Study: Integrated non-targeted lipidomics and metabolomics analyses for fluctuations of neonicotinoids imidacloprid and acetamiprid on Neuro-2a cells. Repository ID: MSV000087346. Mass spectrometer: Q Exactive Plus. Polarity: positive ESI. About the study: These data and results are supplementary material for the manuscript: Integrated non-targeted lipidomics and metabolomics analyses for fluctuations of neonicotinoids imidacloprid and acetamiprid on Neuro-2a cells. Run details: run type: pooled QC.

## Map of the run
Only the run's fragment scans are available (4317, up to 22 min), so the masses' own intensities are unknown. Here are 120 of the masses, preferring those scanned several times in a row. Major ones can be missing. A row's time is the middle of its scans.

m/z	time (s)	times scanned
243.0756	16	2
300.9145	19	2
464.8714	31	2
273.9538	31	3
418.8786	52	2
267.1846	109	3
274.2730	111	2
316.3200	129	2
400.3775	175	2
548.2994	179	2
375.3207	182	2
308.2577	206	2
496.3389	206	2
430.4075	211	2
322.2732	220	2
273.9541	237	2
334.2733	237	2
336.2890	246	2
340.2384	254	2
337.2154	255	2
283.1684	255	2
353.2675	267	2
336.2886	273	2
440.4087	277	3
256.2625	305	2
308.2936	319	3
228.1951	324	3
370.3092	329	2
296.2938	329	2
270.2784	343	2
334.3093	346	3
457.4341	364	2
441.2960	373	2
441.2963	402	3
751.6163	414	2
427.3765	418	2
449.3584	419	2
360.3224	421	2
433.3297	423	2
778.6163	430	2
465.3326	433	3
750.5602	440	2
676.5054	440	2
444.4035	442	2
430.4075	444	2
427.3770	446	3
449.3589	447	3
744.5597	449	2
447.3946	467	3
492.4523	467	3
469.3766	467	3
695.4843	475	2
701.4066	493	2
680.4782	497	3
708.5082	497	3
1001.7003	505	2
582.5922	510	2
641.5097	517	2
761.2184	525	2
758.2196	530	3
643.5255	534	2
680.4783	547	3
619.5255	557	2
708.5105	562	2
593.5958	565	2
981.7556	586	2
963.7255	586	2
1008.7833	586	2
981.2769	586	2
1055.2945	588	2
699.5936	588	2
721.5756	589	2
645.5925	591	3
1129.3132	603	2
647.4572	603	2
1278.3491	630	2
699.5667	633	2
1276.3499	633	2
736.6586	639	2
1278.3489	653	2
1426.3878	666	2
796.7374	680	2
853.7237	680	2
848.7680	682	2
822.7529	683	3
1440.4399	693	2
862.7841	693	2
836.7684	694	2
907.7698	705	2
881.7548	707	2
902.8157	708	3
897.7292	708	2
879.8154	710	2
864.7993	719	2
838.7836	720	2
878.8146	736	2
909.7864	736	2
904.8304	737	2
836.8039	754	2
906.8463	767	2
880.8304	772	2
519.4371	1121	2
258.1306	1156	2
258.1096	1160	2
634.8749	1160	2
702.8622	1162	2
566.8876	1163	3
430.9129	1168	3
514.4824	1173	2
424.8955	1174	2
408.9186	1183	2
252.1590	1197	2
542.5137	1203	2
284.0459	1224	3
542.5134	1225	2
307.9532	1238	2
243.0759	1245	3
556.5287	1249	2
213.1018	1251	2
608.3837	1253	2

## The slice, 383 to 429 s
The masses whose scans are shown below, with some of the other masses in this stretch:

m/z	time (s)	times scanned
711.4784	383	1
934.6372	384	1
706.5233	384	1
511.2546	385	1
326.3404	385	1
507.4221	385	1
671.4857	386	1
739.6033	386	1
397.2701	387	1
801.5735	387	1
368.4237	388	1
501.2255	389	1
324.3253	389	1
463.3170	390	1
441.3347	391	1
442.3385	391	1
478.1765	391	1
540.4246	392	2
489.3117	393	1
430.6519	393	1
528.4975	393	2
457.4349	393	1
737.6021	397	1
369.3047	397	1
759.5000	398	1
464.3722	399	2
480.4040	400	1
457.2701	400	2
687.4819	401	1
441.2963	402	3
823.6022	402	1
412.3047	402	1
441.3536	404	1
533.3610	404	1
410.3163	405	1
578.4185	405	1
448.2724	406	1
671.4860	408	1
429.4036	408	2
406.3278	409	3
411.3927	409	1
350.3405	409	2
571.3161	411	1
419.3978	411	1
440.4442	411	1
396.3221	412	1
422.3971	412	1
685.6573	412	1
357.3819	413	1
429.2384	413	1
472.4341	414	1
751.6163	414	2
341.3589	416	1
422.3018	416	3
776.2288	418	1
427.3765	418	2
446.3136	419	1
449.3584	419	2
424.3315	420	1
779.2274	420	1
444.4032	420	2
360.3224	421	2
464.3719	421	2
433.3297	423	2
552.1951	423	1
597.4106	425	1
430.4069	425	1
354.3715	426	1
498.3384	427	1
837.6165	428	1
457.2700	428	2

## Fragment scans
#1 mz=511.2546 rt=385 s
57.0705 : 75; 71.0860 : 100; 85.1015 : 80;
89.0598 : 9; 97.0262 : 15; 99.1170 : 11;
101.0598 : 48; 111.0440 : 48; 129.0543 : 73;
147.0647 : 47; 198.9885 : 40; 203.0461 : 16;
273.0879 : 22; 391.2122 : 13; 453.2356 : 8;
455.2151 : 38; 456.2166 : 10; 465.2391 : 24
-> Fragments with one fitting formula: 129.0543 C6H9O3+, 111.0440 C6H7O2+, 101.0598 C5H9O2+, 99.1170 C7H15+, 89.0598 C4H9O2+, 85.1015 C6H13+, 71.0860 C5H11+.

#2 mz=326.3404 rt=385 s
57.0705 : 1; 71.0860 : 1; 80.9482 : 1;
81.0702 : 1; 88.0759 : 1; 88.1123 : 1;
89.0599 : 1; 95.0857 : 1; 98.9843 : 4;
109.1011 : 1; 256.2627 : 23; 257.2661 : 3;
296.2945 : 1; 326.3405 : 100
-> C21H44NO+; most likely C21H43NO as [M+H]+. No structure assigned. Estimated probability 0.96.
Chance of each structure for C21H43NO [M+H]+: amylamine-C16:0, CCCCCCCCCCCCCCCC(=O)NCCCCC, p=0.16; N-(3-methylbutyl)hexadecanamide, CCCCCCCCCCCCCCCC(=O)NCCC(C)C, p=0.10; CCCCCCCCCCCCCCCC(=O)NCC(C)CC (in silico), p=0.06; other, p=0.68
Peak assignments: 57.0705 C4H9+; 71.0860 C5H11+; 88.0759 C4H10NO+; 256.2627 C16H34NO+ loss of C5H10; 326.3405 C21H44NO+ (precursor)

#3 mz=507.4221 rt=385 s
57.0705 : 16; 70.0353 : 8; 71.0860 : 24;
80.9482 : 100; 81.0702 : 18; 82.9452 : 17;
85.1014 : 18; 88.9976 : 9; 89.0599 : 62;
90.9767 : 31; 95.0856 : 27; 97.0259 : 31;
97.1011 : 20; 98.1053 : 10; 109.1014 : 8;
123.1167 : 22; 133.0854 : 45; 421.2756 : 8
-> Fragments with one fitting formula: 133.0854 C6H13O3+, 109.1014 C8H13+, 97.1011 C7H13+, 95.0856 C7H11+, 89.0599 C4H9O2+, 85.1014 C6H13+, 81.0702 C6H9+, 71.0860 C5H11+. Commonly read as 133.0854 (polyethylene glycol unit), 89.0599 (polyethylene glycol unit), though other structures fit.

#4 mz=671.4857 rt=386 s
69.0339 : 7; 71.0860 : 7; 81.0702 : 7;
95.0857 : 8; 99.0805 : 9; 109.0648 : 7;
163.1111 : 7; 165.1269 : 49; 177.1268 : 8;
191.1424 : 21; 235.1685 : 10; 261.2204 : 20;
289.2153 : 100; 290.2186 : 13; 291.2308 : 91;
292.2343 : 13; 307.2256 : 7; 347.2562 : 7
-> C41H67O7+; most likely C41H66O7 as [M+H]+. No structure assigned. Estimated probability 0.90. Likely class: Fatty Acyls.
Peak assignments: 69.0339 C4H5O+; 71.0860 C5H11+; 81.0702 C6H9+; 95.0857 C7H11+; 99.0805 C6H11O+; 109.0648 C7H9O+; 163.1111 C11H15O+; 165.1269 C11H17O+; 177.1268 C12H17O+; 191.1424 C13H19O+; 235.1685 C15H23O2+; 261.2204 C18H29O+; 289.2153 C19H29O2+; 291.2308 C19H31O2+; 307.2256 C19H31O3+

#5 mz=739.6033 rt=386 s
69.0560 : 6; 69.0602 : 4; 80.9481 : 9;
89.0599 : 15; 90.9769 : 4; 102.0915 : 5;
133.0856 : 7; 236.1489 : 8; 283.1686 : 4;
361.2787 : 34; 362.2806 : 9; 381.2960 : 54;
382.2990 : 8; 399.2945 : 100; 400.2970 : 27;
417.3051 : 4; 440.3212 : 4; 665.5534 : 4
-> Ion formula C42H84NaO8+; adduct and structure open. Some main peaks are unassigned, so the spectrum may be mixed.

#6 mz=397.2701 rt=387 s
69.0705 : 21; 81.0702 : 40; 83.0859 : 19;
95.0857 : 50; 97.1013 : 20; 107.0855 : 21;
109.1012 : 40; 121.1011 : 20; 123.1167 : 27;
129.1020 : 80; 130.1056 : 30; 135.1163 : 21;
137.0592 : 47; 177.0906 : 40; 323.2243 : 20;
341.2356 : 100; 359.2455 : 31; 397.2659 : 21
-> Fragments with one fitting formula: 135.1163 C10H15+, 129.1020 C6H13N2O+, 109.1012 C8H13+, 107.0855 C8H11+, 97.1013 C7H13+, 95.0857 C7H11+, 83.0859 C6H11+, 81.0702 C6H9+.

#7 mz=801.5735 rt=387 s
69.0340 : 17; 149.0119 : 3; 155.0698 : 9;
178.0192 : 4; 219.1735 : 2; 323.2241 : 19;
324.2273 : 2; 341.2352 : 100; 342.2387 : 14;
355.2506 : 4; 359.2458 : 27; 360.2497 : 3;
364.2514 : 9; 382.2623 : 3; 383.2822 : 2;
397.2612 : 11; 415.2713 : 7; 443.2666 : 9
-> Fragments with one fitting formula: 155.0698 C8H11O3+, 69.0340 C4H5O+.

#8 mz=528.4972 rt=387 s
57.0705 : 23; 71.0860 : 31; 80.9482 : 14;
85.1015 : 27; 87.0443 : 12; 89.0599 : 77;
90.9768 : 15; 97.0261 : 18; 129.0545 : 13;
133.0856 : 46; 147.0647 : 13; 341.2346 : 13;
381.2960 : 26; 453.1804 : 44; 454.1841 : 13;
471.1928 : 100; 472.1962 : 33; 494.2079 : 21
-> Ion formula probably C32H66NO4+. Another ion of the same compound would help confirm this. Some main peaks are unassigned, so the spectrum may be mixed.

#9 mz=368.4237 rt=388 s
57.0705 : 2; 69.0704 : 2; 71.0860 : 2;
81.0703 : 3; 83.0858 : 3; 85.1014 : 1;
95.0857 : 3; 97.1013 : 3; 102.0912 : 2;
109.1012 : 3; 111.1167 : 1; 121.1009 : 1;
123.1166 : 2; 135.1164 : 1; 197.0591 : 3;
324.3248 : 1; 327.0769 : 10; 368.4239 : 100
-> Ion formula probably C25H54N+. The call may need more than this one scan.

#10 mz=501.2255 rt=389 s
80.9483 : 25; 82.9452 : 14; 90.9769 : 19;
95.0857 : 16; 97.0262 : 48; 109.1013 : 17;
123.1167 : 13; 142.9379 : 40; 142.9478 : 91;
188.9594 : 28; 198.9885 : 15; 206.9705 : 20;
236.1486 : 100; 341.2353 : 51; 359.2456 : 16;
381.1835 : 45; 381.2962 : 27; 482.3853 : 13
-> Fragments with one fitting formula: 109.1013 C8H13+, 95.0857 C7H11+.

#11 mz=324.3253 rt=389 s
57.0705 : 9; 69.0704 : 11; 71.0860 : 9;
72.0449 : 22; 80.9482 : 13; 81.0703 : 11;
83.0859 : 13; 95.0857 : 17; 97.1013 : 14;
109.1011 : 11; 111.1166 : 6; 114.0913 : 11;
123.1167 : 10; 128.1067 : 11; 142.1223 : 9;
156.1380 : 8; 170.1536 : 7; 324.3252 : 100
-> Ion formula C21H42NO+; adduct and structure open. Estimated probability 0.99.
Peak assignments: 57.0705 C4H9+; 69.0704 C5H9+; 71.0860 C5H11+; 72.0449 C3H6NO+; 81.0703 C6H9+; 83.0859 C6H11+; 95.0857 C7H11+; 97.1013 C7H13+; 109.1011 C8H13+; 111.1166 C8H15+; 114.0913 C6H12NO+; 128.1067 C7H14NO+; 142.1223 C8H16NO+; 156.1380 C9H18NO+; 170.1536 C10H20NO+; 324.3252 C21H42NO+ (precursor)

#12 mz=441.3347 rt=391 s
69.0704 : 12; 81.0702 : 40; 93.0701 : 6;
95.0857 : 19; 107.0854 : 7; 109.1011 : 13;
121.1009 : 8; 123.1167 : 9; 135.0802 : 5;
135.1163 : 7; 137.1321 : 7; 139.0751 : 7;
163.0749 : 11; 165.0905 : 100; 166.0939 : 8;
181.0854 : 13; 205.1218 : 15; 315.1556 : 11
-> Ion formula C29H45O3+; adduct and structure open. Estimated probability 1.00.
Peak assignments: 69.0704 C5H9+; 81.0702 C6H9+; 93.0701 C7H9+; 95.0857 C7H11+; 107.0854 C8H11+; 109.1011 C8H13+; 135.0802 C9H11O+; 135.1163 C10H15+; 137.1321 C10H17+; 139.0751 C8H11O2+; 163.0749 C10H11O2+; 165.0905 C10H13O2+; 181.0854 C10H13O3+; 205.1218 C13H17O2+

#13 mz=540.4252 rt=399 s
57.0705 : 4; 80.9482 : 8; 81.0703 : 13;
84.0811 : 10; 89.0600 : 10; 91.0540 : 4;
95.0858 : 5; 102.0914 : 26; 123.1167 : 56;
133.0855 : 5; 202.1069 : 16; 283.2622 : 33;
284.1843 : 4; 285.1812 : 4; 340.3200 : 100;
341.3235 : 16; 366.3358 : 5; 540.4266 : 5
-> C31H58NO6+; most likely C31H57NO6 as [M+H]+. No structure assigned. Estimated probability 0.91. Likely class: Fatty Acyls.
Chance of each structure for C31H57NO6 [M+H]+: CCCCCCCCCCCCCCCC(=O)OCCN1C(C)(C)CC(OC(=O)CCC(=O)O)CC1(C)C (in silico), p=0.23; other, p=0.77
Peak assignments: 57.0705 C4H9+; 81.0703 C6H9+; 84.0811 C5H10N+; 95.0858 C7H11+; 102.0914 C5H12NO+; 202.1069 C9H16NO4+; 283.2622 C18H35O2+; 340.3200 C21H42NO2+; 366.3358 C23H44NO2+; 540.4266 C31H58NO6+ (precursor)

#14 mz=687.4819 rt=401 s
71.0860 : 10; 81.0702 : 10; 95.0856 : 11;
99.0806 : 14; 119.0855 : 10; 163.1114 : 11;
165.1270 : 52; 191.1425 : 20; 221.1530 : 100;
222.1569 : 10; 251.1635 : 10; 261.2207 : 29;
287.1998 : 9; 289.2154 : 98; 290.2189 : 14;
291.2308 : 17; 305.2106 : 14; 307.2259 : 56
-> Fragments with one fitting formula: 165.1270 C11H17O+, 163.1114 C11H15O+, 119.0855 C9H11+, 99.0806 C6H11O+, 95.0856 C7H11+, 81.0702 C6H9+, 71.0860 C5H11+. Tentative formulas, best first: C41H67O8+ 0.50.

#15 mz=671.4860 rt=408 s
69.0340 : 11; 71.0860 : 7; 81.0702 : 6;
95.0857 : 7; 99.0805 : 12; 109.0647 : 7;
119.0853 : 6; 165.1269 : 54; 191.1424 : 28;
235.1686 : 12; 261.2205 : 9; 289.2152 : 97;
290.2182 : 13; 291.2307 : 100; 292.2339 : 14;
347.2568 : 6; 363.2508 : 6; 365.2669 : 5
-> C41H67O7+; most likely C41H66O7 as [M+H]+. No structure assigned. Estimated probability 0.90.
Peak assignments: 69.0340 C4H5O+; 71.0860 C5H11+; 81.0702 C6H9+; 95.0857 C7H11+; 99.0805 C6H11O+; 109.0647 C7H9O+; 119.0853 C9H11+; 165.1269 C11H17O+; 191.1424 C13H19O+; 235.1686 C15H23O2+; 261.2205 C18H29O+; 289.2152 C19H29O2+; 291.2307 C19H31O2+; 347.2568 C22H35O3+

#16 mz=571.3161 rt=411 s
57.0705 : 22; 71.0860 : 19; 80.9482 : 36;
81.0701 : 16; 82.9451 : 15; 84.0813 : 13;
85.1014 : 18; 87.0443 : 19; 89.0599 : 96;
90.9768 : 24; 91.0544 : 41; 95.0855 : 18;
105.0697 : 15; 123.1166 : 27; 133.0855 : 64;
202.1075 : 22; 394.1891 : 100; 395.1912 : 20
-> Fragments with one fitting formula: 133.0855 C6H13O3+, 105.0697 C8H9+, 95.0855 C7H11+, 91.0544 C7H7+, 89.0599 C4H9O2+, 87.0443 C4H7O2+, 85.1014 C6H13+, 84.0813 C5H10N+, 81.0701 C6H9+, 71.0860 C5H11+. Commonly read as 133.0855 (polyethylene glycol unit), 91.0544 (benzyl or tropylium), 89.0599 (polyethylene glycol unit), though other structures fit.

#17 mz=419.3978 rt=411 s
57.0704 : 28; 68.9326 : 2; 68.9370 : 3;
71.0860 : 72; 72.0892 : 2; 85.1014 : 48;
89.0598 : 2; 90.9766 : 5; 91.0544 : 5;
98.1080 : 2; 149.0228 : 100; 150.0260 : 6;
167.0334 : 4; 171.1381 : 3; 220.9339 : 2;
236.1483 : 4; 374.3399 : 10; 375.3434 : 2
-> Fragments with one fitting formula: 85.1014 C6H13+, 71.0860 C5H11+, 57.0704 C4H9+.

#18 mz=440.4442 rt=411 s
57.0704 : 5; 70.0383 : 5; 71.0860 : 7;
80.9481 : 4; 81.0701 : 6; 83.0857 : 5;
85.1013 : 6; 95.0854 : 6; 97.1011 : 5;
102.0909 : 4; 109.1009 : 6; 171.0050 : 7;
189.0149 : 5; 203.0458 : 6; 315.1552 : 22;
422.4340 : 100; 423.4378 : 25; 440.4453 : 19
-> Ion formula probably C28H58NO2+. Estimated probability 0.76.
Peak assignments: 57.0704 C4H9+; 71.0860 C5H11+; 81.0701 C6H9+; 83.0857 C6H11+; 85.1013 C6H13+; 95.0854 C7H11+; 97.1011 C7H13+; 102.0909 C5H12NO+; 109.1009 C8H13+; 422.4340 C28H56NO+ loss of H2O; 440.4453 C28H58NO2+ (precursor)

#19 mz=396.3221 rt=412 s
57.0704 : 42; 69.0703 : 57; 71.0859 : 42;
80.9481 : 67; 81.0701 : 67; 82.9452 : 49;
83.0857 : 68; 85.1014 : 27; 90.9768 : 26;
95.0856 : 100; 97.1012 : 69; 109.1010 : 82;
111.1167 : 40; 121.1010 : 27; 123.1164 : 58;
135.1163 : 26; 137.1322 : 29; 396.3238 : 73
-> Ion formula probably C25H43NNaO+. Another ion of the same compound would help confirm this. Estimated probability 0.79.
Peak assignments: 57.0704 C4H9+; 69.0703 C5H9+; 71.0859 C5H11+; 81.0701 C6H9+; 83.0857 C6H11+; 85.1014 C6H13+; 95.0856 C7H11+; 97.1012 C7H13+; 109.1010 C8H13+; 111.1167 C8H15+; 135.1163 C10H15+; 137.1322 C10H17+; 396.3238 C25H43NNaO+ (precursor)

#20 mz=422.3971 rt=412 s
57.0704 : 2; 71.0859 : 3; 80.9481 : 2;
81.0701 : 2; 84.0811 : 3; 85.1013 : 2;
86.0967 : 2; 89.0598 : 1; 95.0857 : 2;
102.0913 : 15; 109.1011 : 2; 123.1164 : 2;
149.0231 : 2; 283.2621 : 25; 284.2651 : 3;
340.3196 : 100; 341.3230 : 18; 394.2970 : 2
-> Ion formula C27H52NO2+; adduct and structure open.

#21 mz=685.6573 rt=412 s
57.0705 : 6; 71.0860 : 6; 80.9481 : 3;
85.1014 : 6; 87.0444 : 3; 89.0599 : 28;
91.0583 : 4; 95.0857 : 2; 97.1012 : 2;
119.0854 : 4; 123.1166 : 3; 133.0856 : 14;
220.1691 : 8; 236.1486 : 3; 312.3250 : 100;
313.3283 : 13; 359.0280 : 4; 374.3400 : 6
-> Fragments with one fitting formula: 133.0856 C6H13O3+, 89.0599 C4H9O2+, 85.1014 C6H13+, 71.0860 C5H11+. Commonly read as 89.0599 (polyethylene glycol unit), though other structures fit.

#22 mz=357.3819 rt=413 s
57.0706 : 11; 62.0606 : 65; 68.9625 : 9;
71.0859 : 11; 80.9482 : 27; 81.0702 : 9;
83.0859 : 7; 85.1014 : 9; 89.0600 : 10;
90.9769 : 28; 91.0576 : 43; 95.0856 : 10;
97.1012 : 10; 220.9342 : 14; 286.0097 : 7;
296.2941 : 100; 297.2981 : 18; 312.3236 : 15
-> Fragments with one fitting formula: 97.1012 C7H13+, 95.0856 C7H11+, 89.0600 C4H9O2+, 85.1014 C6H13+, 83.0859 C6H11+, 81.0702 C6H9+, 71.0859 C5H11+.

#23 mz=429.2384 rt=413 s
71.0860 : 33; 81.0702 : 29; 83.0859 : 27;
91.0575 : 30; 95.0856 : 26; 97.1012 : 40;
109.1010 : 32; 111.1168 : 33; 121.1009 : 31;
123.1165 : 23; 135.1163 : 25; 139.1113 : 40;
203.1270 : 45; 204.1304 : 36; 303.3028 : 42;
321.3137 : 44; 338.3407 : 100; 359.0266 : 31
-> Fragments with one fitting formula: 139.1113 C9H15O+, 135.1163 C10H15+, 111.1168 C8H15+, 109.1010 C8H13+, 97.1012 C7H13+, 95.0856 C7H11+, 83.0859 C6H11+, 81.0702 C6H9+, 71.0860 C5H11+.

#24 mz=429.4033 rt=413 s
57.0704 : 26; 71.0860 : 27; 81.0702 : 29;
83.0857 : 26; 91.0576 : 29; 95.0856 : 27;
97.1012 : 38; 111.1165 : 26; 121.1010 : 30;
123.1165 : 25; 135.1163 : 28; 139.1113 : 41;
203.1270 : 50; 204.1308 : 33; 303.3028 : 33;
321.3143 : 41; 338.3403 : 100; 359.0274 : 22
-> Ion formula probably C25H53N2O3+. This scan alone may not settle the call. Estimated probability 0.75.
Peak assignments: 57.0704 C4H9+; 71.0860 C5H11+; 81.0702 C6H9+; 83.0857 C6H11+; 95.0856 C7H11+; 97.1012 C7H13+; 111.1165 C8H15+; 135.1163 C10H15+; 139.1113 C9H15O+; 321.3143 C22H41O+

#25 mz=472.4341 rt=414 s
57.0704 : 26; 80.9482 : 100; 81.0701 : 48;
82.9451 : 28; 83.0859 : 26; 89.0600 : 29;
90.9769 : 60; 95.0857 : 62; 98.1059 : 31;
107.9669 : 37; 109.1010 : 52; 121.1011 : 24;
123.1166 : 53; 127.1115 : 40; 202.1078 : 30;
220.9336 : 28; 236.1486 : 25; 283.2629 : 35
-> Fragments with one fitting formula: 127.1115 C8H15O+, 109.1010 C8H13+, 95.0857 C7H11+, 89.0600 C4H9O2+, 83.0859 C6H11+, 81.0701 C6H9+. Commonly read as 89.0600 (polyethylene glycol unit), though other structures fit.

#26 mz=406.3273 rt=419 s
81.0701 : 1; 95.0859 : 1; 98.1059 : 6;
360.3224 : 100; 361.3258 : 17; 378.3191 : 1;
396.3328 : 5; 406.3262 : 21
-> Ion formula probably C23H45NNaO3+. This scan alone may not settle the call. Estimated probability 0.77.
Chance of each structure for C23H45NO3 [M+Na]+: Serinolamide A, CCCCCCCCCCCCCC=CCCC(=O)N(C)C(CO)COC, p=0.19; 11-(dodecanoylamino)undecanoic acid, CCCCCCCCCCCC(=O)NCCCCCCCCCCC(=O)O, p=0.03; other, p=0.78
Peak assignments: 360.3224 C22H43NNaO+ loss of CH2O2; 406.3262 C23H45NNaO3+ (precursor)

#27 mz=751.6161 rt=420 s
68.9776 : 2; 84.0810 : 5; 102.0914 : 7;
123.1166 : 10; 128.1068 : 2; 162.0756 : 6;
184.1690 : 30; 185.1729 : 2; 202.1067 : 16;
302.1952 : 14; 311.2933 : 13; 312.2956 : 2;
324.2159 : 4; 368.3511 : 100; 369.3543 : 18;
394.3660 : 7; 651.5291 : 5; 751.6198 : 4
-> Fragments with one fitting formula: 102.0914 C5H12NO+, 84.0810 C5H10N+. Tentative formulas, best first: C44H83N2O7+ 0.25.

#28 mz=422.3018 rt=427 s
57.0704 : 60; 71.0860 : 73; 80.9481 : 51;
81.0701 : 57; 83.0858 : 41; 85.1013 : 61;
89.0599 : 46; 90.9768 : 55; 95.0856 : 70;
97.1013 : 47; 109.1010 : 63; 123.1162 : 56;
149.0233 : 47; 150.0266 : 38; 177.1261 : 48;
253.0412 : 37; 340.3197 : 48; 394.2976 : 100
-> Fragments with one fitting formula: 109.1010 C8H13+, 97.1013 C7H13+, 95.0856 C7H11+, 89.0599 C4H9O2+, 85.1013 C6H13+, 83.0858 C6H11+, 81.0701 C6H9+, 71.0860 C5H11+, 57.0704 C4H9+. Commonly read as 89.0599 (polyethylene glycol unit), though other structures fit.

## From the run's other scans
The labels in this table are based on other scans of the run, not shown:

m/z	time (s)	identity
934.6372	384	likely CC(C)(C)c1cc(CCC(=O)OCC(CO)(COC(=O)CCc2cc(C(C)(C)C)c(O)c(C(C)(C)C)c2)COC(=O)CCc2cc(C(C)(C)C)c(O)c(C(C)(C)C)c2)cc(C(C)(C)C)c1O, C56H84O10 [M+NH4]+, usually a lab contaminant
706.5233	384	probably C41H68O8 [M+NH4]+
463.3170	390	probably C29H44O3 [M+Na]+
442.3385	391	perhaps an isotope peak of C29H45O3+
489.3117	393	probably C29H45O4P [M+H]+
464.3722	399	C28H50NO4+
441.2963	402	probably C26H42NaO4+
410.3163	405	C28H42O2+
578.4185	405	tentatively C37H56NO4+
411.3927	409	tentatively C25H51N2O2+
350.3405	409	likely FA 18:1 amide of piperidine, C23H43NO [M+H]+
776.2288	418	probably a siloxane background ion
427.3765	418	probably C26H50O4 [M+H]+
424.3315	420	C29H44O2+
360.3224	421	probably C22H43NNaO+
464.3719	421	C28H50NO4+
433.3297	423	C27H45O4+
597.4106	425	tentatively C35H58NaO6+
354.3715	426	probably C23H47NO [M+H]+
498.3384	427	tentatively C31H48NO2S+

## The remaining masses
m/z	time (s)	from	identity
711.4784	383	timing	probably [M+Na]+ of the molecule that gives 706.5233 (C41H68O8)
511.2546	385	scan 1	not assigned
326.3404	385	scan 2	probably C21H43NO [M+H]+
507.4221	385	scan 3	not assigned
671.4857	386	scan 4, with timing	probably [M+H-H2O]+ of the molecule that gives 706.5233 (C41H68O8)
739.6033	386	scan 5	probably C42H84NaO8+ (the spectrum may be mixed)
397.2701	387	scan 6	not assigned
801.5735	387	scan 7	not assigned
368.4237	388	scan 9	tentatively C25H54N+
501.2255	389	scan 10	not assigned
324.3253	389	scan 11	C21H42NO+
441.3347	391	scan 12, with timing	probably [M+H]+ of the molecule that gives 463.3170 (C29H44O3)
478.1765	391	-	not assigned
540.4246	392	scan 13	probably C31H57NO6 [M+H]+
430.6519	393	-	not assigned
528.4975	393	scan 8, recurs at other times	tentatively C32H66NO4+ (the spectrum may be mixed) (perhaps background, or a peak's tail)
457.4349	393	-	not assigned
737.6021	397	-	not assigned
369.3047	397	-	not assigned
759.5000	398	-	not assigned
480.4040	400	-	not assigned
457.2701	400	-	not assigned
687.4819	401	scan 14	not assigned
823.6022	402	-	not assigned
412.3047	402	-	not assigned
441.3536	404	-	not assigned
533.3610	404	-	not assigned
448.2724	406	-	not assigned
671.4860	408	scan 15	probably C41H66O7 [M+H]+
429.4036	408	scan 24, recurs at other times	tentatively C25H53N2O3+ (perhaps background, or a peak's tail)
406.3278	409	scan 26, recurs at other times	tentatively C23H45NNaO3+ (perhaps background, or a peak's tail)
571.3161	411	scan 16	not assigned
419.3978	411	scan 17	not assigned
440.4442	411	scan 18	tentatively C28H58NO2+
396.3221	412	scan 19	tentatively C25H43NNaO+
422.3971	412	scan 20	probably C27H52NO2+
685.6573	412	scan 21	not assigned
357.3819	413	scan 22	not assigned
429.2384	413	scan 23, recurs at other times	not assigned (perhaps background, or a peak's tail)
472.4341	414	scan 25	not assigned
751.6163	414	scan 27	not assigned
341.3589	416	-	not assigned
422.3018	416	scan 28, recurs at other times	not assigned (perhaps background, or a peak's tail)
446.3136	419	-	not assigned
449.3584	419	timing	probably [M+Na]+ of the molecule that gives 427.3765 (C26H50O4)
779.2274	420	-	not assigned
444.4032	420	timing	probably [M+NH4]+ of the molecule that gives 427.3765 (C26H50O4)
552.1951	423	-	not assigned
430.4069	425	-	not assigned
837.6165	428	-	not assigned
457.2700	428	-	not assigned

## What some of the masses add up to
- At 384 s, 3 masses probably come from one molecule, C41H68O8: 706.5233 [M+NH4]+, 711.4784 [M+Na]+ and 671.4857 [M+H-H2O]+.
- At 390 s, 2 masses probably come from one molecule, C29H44O3: 463.3170 [M+Na]+ and 441.3347 [M+H]+.
- At 418 s, 3 masses probably come from one molecule, C26H50O4: 427.3765 [M+H]+, 449.3584 [M+Na]+ and 444.4032 [M+NH4]+.